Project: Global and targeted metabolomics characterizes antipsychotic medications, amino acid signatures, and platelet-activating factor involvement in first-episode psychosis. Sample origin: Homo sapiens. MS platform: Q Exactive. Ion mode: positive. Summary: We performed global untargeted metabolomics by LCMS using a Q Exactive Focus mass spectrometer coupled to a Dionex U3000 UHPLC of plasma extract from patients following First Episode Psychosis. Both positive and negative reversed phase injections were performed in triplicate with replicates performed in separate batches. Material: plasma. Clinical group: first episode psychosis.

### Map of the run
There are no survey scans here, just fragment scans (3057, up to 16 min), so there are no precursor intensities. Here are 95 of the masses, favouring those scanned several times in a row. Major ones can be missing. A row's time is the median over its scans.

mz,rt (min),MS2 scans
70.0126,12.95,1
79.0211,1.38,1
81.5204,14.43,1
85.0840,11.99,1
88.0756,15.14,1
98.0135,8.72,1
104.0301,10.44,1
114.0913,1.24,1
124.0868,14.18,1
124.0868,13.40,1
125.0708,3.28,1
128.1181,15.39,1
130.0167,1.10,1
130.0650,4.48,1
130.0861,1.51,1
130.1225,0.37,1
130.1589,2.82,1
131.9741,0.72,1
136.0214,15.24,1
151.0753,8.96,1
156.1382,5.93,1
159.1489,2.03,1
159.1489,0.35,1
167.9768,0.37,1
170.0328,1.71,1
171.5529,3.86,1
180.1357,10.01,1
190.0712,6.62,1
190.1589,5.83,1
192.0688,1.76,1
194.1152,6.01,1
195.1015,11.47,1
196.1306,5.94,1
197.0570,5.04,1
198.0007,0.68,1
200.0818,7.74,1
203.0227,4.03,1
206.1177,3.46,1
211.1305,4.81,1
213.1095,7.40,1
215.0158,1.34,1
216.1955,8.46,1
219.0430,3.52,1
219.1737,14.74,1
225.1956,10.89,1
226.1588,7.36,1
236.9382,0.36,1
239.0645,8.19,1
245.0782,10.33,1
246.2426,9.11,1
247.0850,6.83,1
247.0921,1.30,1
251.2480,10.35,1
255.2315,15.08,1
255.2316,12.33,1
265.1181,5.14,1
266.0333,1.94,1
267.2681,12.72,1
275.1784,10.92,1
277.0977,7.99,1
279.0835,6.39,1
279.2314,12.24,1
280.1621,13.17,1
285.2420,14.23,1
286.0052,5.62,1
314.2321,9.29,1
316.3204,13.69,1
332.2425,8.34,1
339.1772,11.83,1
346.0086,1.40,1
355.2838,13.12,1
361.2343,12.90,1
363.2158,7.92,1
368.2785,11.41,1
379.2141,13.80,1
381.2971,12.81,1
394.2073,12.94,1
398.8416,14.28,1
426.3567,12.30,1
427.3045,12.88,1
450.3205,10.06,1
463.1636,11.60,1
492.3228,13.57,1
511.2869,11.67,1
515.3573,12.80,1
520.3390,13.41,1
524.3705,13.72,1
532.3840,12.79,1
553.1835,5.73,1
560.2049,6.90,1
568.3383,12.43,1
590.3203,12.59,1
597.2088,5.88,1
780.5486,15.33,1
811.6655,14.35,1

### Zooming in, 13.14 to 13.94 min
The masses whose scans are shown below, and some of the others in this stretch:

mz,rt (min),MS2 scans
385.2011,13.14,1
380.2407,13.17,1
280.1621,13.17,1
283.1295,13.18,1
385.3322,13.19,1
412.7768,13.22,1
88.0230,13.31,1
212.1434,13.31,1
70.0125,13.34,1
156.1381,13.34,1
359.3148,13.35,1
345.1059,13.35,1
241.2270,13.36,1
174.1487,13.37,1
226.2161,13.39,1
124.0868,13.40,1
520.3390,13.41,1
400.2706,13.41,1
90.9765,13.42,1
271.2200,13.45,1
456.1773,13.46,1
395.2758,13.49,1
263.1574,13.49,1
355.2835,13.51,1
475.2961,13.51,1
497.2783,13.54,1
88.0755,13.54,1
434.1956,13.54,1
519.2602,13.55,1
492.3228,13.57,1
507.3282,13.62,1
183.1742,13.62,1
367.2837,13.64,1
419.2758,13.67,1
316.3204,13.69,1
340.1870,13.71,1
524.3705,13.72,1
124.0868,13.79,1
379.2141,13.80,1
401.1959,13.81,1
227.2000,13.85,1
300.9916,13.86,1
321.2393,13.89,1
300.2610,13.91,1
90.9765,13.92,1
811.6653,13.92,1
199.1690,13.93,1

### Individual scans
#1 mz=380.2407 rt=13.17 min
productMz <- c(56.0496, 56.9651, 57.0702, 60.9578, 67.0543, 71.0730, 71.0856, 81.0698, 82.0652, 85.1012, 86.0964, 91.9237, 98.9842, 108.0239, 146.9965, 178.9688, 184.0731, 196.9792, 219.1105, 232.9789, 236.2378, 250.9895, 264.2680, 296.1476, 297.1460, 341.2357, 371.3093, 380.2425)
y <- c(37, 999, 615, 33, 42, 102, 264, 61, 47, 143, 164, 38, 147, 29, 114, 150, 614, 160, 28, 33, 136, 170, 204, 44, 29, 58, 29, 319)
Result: Fragments with one fitting formula: 86.0964 C5H12N+, 85.1012 C6H13+, 81.0698 C6H9+, 71.0856 C5H11+, 57.0702 C4H9+.

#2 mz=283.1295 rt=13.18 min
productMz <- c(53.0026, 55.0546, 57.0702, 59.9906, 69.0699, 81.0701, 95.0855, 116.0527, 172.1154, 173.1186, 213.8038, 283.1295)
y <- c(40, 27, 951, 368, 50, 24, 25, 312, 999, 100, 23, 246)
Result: Ion C14H23N2S2+, likely [M+H]+ of C14H22N2S2; structure open. Estimated probability 0.94.
Peaks:
- 283.1295 = C14H23N2S2+ (precursor)
- 172.1154 = C9H18NS+
- 116.0527 = C5H10NS+
- 69.0699 = C5H9+
- 59.9906 = CH2NS+
- 57.0702 = C4H9+
Chance of each structure for C14H22N2S2 [M+H]+:
- CCCCN(CCCC)C(=S)Sc1ccccn1 (in silico) (14%)
- CC(C)CN(CC(C)C)C(=S)Sc1ccccn1 (in silico) (5%)
- not listed (81%)

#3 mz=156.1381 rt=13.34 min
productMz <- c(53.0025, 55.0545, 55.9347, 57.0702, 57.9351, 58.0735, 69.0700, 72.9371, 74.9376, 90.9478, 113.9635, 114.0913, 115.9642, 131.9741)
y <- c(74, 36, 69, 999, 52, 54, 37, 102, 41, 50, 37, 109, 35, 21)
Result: Ion C9H18NO+, likely [M+H]+ of C9H17NO; structure open. Estimated probability 0.96.
Peaks:
- 114.0913 = C6H12NO+ (C3H6 lost)
- 57.0702 = C4H9+ (C5H9NO lost)
- 53.0025 = C3HO+

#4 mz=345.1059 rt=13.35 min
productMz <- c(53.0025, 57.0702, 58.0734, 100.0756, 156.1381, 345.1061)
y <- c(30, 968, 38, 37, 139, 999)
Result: Fragments with one fitting formula: 57.0702 C4H9+.

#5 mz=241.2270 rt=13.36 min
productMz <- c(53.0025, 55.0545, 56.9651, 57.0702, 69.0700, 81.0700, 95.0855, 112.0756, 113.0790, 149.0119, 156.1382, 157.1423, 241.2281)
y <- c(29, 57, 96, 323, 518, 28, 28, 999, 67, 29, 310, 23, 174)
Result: [M+H]+ of C14H28N2O; best candidate, uncertain: N,N-dibutylpiperidine-1-carboxamide, CCCCN(CCCC)C(=O)N1CCCCC1. Estimated probability 0.50.
Peaks:
- 241.2281 = C14H29N2O+ (precursor)
- 156.1382 = C9H18NO+ (C5H11N lost)
- 112.0756 = C6H10NO+
- 69.0700 = C5H9+
- 57.0702 = C4H9+
- 55.0545 = C4H7+
Chance of each structure for C14H28N2O [M+H]+:
- N,N-dibutylpiperidine-1-carboxamide, CCCCN(CCCC)C(=O)N1CCCCC1 (50%)
- not listed (50%)

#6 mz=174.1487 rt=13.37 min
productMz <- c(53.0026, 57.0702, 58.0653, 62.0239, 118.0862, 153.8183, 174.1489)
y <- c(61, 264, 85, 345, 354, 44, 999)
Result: Ion C9H20NO2+, likely [M+H]+ of C9H19NO2; structure open. Estimated probability 0.87.
Peaks:
- 174.1489 = C9H20NO2+ (precursor)
- 118.0862 = C5H12NO2+ (C4H8 lost)
- 62.0239 = CH4NO2+
- 58.0653 = C3H8N+
- 57.0702 = C4H9+
- 53.0026 = C3HO+

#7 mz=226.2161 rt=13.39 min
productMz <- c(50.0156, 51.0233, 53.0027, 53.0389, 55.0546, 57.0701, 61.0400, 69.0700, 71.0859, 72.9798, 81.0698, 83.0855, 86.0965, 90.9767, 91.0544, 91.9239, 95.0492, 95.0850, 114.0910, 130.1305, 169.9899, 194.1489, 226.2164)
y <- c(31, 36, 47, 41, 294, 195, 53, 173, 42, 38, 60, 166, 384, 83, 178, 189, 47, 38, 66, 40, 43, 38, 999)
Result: Ion C14H28NO+, likely [M+H]+ of C14H27NO; structure open. Estimated probability 0.78.
Peaks:
- 226.2164 = C14H28NO+ (precursor)
- 114.0910 = C6H12NO+
- 95.0850 = C7H11+
- 95.0492 = C6H7O+
- 91.0544 = C7H7+
- 86.0965 = C5H12N+
- 83.0855 = C6H11+
- 81.0698 = C6H9+
- 71.0859 = C5H11+
- 69.0700 = C5H9+
- 57.0701 = C4H9+
- 55.0546 = C4H7+
- 53.0389 = C4H5+
- 53.0027 = C3HO+
- 51.0233 = C4H3+

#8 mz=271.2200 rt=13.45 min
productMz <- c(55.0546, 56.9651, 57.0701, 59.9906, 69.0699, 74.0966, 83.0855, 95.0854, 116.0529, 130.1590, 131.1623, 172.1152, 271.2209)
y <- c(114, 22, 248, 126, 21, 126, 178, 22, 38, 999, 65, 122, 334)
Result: Ion C15H31N2S+, likely [M+H]+ of C15H30N2S; structure open. Estimated probability 0.94. Likely class: Thioureas.
Peaks:
- 271.2209 = C15H31N2S+ (precursor)
- 172.1152 = C9H18NS+ (C6H13N lost)
- 130.1590 = C8H20N+
- 83.0855 = C6H11+
- 74.0966 = C4H12N+
- 59.9906 = CH2NS+
- 57.0701 = C4H9+
- 55.0546 = C4H7+
Chance of each structure for C15H30N2S [M+H]+:
- 1,1-dibutyl-3-cyclohexylthiourea, CCCCN(CCCC)C(=S)NC1CCCCC1 (36%)
- 3-cyclohexyl-1,1-bis(2-methylpropyl)thiourea, CC(C)CN(CC(C)C)C(=S)NC1CCCCC1 (15%)
- not listed (49%)

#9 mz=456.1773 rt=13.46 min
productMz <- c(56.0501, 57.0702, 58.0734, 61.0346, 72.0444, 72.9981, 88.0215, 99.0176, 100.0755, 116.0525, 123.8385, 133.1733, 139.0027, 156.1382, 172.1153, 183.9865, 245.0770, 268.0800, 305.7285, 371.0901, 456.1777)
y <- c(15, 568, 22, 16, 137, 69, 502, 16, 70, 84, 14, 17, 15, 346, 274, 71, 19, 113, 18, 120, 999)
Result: Fragments with one fitting formula: 156.1382 C9H18NO+, 100.0755 C5H10NO+, 72.0444 C3H6NO+, 57.0702 C4H9+.

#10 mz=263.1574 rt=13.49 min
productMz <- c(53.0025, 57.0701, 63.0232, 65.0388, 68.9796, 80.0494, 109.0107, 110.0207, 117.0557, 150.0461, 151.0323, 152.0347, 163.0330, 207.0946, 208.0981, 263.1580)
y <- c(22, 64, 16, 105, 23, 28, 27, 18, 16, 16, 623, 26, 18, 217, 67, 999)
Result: Ion formula probably C15H23N2S+. Estimated probability 0.87. Likely class: Benzothiazoles.
Peaks:
- 263.1580 = C15H23N2S+ (precursor)
- 207.0946 = C11H15N2S+ (C4H8 lost)
- 151.0323 = C7H7N2S+
- 109.0107 = C6H5S+
- 80.0494 = C5H6N+
- 65.0388 = C5H5+
- 57.0701 = C4H9+

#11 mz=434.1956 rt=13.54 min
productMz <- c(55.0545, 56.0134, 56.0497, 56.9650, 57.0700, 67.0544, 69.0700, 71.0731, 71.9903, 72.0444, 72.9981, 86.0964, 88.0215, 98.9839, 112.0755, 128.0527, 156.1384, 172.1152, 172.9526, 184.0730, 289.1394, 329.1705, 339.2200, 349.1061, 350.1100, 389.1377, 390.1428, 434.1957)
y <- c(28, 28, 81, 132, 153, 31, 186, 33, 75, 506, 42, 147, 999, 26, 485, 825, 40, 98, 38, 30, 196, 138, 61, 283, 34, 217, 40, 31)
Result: Neutral losses: C2H7N to 389.1377. Fragments with one fitting formula: 112.0755 C6H10NO+, 86.0964 C5H12N+, 72.0444 C3H6NO+, 69.0700 C5H9+, 57.0700 C4H9+, 56.0497 C3H6N+. Formula candidates: C18H32N3O7S+ 0.19.

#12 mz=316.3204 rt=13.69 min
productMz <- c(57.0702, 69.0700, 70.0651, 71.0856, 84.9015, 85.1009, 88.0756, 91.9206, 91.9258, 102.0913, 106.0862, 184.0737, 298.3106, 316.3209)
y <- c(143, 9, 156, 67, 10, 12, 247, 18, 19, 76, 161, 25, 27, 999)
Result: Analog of 2,2'-(Tetradecylimino)diethanol (CCCCCCCCCCCCCCN(CCO)CCO); mass difference +14.0157, +CH2. Ion C19H42NO2+, neutral C19H41NO2. Most simply one more CH2 (methylated form or homolog), position undetermined.
Peaks:
- 316.3209 = C19H42NO2+ (precursor)
- 298.3106 = C19H40NO+ (H2O lost)
- 106.0862 = C4H12NO2+
- 102.0913 = C5H12NO+
- 88.0756 = C4H10NO+
- 85.1009 = C6H13+
- 71.0856 = C5H11+
- 70.0651 = C4H8N+
- 69.0700 = C5H9+
- 57.0702 = C4H9+

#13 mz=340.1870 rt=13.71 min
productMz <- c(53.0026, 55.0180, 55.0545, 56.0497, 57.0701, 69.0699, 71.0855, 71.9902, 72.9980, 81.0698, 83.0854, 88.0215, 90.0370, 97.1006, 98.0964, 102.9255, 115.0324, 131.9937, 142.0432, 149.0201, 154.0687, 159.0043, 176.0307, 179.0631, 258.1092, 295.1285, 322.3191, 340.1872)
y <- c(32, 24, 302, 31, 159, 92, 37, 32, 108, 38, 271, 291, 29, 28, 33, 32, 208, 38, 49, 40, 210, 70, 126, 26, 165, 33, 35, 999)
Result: Ion C17H30N3S2+, likely [M+H]+ of C17H29N3S2; structure open. Estimated probability 0.72.
Peaks:
- 340.1872 = C17H30N3S2+ (precursor)
- 295.1285 = C15H23N2S2+ (C2H7N lost)
- 258.1092 = C11H20N3S2+ (C6H10 lost)
- 179.0631 = C9H11N2S+
- 176.0307 = C5H10N3S2+
- 159.0043 = C5H7N2S2+
- 154.0687 = C8H12NS+
- 149.0201 = C4H9N2S2+
- 142.0432 = C5H8N3S+
- 131.9937 = C4H6NS2+
- 115.0324 = C4H7N2S+
- 98.0964 = C6H12N+
- 97.1006 = C7H13+
- 90.0370 = C3H8NS+
- 88.0215 = C3H6NS+
- 83.0854 = C6H11+
- 81.0698 = C6H9+
- 71.9902 = C2H2NS+
- 71.0855 = C5H11+
- 69.0699 = C5H9+
- 57.0701 = C4H9+
- 56.0497 = C3H6N+
- 55.0545 = C4H7+

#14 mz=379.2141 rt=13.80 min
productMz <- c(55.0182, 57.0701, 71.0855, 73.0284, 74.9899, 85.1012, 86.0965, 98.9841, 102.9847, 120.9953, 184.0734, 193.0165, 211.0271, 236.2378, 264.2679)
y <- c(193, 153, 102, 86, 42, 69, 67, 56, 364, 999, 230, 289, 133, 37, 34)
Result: Ion C18H35O6S+, likely [M+H]+ of C18H34O6S; structure open. Estimated probability 0.88. Likely class: Carboxylic acids and derivatives.
Peaks:
- 211.0271 = C6H11O6S+
- 193.0165 = C6H9O5S+
- 120.9953 = C3H5O3S+
- 102.9847 = C3H3O2S+
- 85.1012 = C6H13+
- 74.9899 = C2H3OS+
- 73.0284 = C3H5O2+
- 71.0855 = C5H11+
- 57.0701 = C4H9+
- 55.0182 = C3H3O+
Chance of each structure for C18H34O6S [M+H]+:
- CCCCCCCCCCCCOC(=O)CCS(=O)(=O)CCC(=O)O (in silico) (22%)
- not listed (78%)

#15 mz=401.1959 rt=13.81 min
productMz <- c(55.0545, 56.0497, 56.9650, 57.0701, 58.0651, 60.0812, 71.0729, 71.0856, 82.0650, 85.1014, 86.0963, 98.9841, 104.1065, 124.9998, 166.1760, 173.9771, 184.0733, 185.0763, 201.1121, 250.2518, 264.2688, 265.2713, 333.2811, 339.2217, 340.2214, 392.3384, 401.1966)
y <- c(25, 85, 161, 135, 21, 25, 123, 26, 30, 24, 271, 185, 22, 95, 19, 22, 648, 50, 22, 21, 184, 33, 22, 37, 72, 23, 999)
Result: Appears at about the same time as scan 14, and the two masses fit one molecule, C18H34O6S, as [M+H]+ there and [M+Na]+ here. Going by this scan only: Fragments with one fitting formula: 86.0963 C5H12N+, 57.0701 C4H9+, 56.0497 C3H6N+.

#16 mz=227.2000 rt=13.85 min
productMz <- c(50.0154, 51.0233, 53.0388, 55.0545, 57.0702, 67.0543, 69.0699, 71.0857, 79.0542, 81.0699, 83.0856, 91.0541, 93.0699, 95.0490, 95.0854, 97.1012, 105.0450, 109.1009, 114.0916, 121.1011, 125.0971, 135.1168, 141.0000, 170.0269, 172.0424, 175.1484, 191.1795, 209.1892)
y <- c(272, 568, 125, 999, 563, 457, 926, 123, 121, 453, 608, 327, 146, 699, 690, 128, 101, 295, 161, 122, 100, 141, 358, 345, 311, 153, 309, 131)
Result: Ion C14H27O2+, likely [M+H]+ of C14H26O2; structure open. Estimated probability 0.92. Likely class: Fatty Acyls.
Peaks:
- 209.1892 = C14H25O+ (H2O lost)
- 191.1795 = C14H23+ (2 H2O lost)
- 175.1484 = C13H19+
- 121.1011 = C9H13+
- 109.1009 = C8H13+
- 97.1012 = C7H13+
- 95.0854 = C7H11+
- 95.0490 = C6H7O+
- 93.0699 = C7H9+
- 91.0541 = C7H7+
- 83.0856 = C6H11+
- 81.0699 = C6H9+
- 79.0542 = C6H7+
- 71.0857 = C5H11+
- 69.0699 = C5H9+
- 67.0543 = C5H7+
- 57.0702 = C4H9+
- 55.0545 = C4H7+
- 53.0388 = C4H5+
- 51.0233 = C4H3+
- 50.0154 = C4H2+•

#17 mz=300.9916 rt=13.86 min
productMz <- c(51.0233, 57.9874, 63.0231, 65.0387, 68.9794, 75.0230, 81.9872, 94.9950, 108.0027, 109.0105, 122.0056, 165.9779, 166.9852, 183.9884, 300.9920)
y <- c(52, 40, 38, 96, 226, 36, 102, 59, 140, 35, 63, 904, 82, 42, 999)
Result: Ion C14H9N2S3+, likely [M+H]+ of C14H8N2S3; structure open. Estimated probability 0.98. Likely class: Benzothiazoles.
Peaks:
- 300.9920 = C14H9N2S3+ (precursor)
- 165.9779 = C7H4NS2+
- 122.0056 = C6H4NS+
- 108.0027 = C6H4S+•
- 94.9950 = C5H3S+
- 81.9872 = C4H2S+•
- 68.9794 = C3HS+
- 63.0231 = C5H3+
- 51.0233 = C4H3+
Chance of each structure for C14H8N2S3 [M+H]+:
- 2-(1,3-benzothiazol-2-ylsulfanyl)-1,3-benzothiazole, c1ccc2sc(Sc3nc4ccccc4s3)nc2c1 (31%)
- 2-(4-isothiocyanatophenyl)sulfanyl-1,3-benzothiazole, S=C=Nc1ccc(Sc2nc3ccccc3s2)cc1 (6%)
- 1-isothiocyanato-4-(4-isothiocyanatophenyl)sulfanylbenzene, S=C=Nc1ccc(Sc2ccc(N=C=S)cc2)cc1 (3%)
- not listed (60%)

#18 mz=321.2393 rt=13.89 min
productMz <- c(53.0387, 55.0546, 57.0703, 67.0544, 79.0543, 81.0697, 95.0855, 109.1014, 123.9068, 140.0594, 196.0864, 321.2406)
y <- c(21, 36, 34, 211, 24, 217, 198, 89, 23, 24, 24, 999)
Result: The ion is C18H34NaO3+. Another ion of the same compound would help confirm this. Estimated probability 0.98.
Peaks:
- 321.2406 = C18H34NaO3+ (precursor)
- 109.1014 = C8H13+
- 95.0855 = C7H11+
- 81.0697 = C6H9+
- 79.0543 = C6H7+
- 67.0544 = C5H7+
- 57.0703 = C4H9+
- 55.0546 = C4H7+
- 53.0387 = C4H5+

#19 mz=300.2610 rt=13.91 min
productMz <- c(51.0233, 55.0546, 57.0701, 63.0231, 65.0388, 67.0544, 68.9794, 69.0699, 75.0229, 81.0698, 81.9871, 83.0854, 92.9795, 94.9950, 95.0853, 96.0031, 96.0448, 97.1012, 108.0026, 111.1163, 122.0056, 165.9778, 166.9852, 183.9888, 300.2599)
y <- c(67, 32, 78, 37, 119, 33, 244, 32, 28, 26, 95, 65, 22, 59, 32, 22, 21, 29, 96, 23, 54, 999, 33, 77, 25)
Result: The ion is C18H35O3+. What was isolated is the M+1 isotope of that ion.

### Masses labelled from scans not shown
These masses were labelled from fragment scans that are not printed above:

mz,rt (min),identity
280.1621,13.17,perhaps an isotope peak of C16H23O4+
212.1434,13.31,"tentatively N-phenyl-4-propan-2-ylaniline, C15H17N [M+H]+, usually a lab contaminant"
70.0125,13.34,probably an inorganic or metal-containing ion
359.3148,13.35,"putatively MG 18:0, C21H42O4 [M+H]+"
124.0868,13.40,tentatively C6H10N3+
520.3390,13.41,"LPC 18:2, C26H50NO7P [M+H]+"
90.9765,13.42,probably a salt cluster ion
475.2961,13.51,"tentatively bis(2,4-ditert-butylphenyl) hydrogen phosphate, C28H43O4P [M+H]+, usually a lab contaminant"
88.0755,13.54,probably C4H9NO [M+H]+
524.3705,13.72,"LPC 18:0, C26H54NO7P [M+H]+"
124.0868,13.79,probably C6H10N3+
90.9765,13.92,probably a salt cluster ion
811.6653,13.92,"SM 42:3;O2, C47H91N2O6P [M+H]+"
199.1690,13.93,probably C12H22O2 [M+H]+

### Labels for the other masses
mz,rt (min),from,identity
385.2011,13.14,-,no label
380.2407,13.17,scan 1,no label
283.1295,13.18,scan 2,probably C14H22N2S2 [M+H]+
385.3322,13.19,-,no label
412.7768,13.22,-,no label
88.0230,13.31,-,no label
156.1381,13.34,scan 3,probably C9H17NO [M+H]+
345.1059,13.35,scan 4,no label
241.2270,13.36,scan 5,"tentatively N,N-dibutylpiperidine-1-carboxamide, C14H28N2O [M+H]+"
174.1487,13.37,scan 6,probably C9H19NO2 [M+H]+
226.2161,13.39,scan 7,probably C14H27NO [M+H]+
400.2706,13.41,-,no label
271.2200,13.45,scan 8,probably C15H30N2S [M+H]+
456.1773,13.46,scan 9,no label
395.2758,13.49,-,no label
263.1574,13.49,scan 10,tentatively C15H23N2S+
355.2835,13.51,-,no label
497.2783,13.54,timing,"probably [M+Na]+ of the molecule that gives 475.2961 (C28H43O4P), usually a lab contaminant"
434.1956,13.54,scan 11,no label
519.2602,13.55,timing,"probably [M+2Na-H]+ of the molecule that gives 475.2961 (C28H43O4P), usually a lab contaminant"
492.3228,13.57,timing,"probably [M+NH4]+ of the molecule that gives 475.2961 (C28H43O4P), usually a lab contaminant"
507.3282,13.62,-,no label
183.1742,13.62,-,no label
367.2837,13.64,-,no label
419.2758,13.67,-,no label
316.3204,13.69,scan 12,C19H42NO2+
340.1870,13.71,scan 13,probably C17H29N3S2 [M+H]+
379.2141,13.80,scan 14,probably C18H34O6S [M+H]+
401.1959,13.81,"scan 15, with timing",probably [M+Na]+ of the molecule that gives 379.2141 (C18H34O6S)
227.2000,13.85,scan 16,probably C14H26O2 [M+H]+
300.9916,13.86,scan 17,probably C14H8N2S3 [M+H]+
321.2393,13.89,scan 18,probably C18H34NaO3+
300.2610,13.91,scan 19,perhaps an isotope peak of C18H35O3+

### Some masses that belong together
- At 13.51 min, 4 masses probably come from one molecule, tentatively bis(2,4-ditert-butylphenyl) hydrogen phosphate (C28H43O4P), usually a lab contaminant: 475.2961 [M+H]+, 497.2783 [M+Na]+, 492.3228 [M+NH4]+ and 519.2602 [M+2Na-H]+.
- At 13.80 min, 2 masses probably come from one molecule, C18H34O6S: 379.2141 [M+H]+ and 401.1959 [M+Na]+.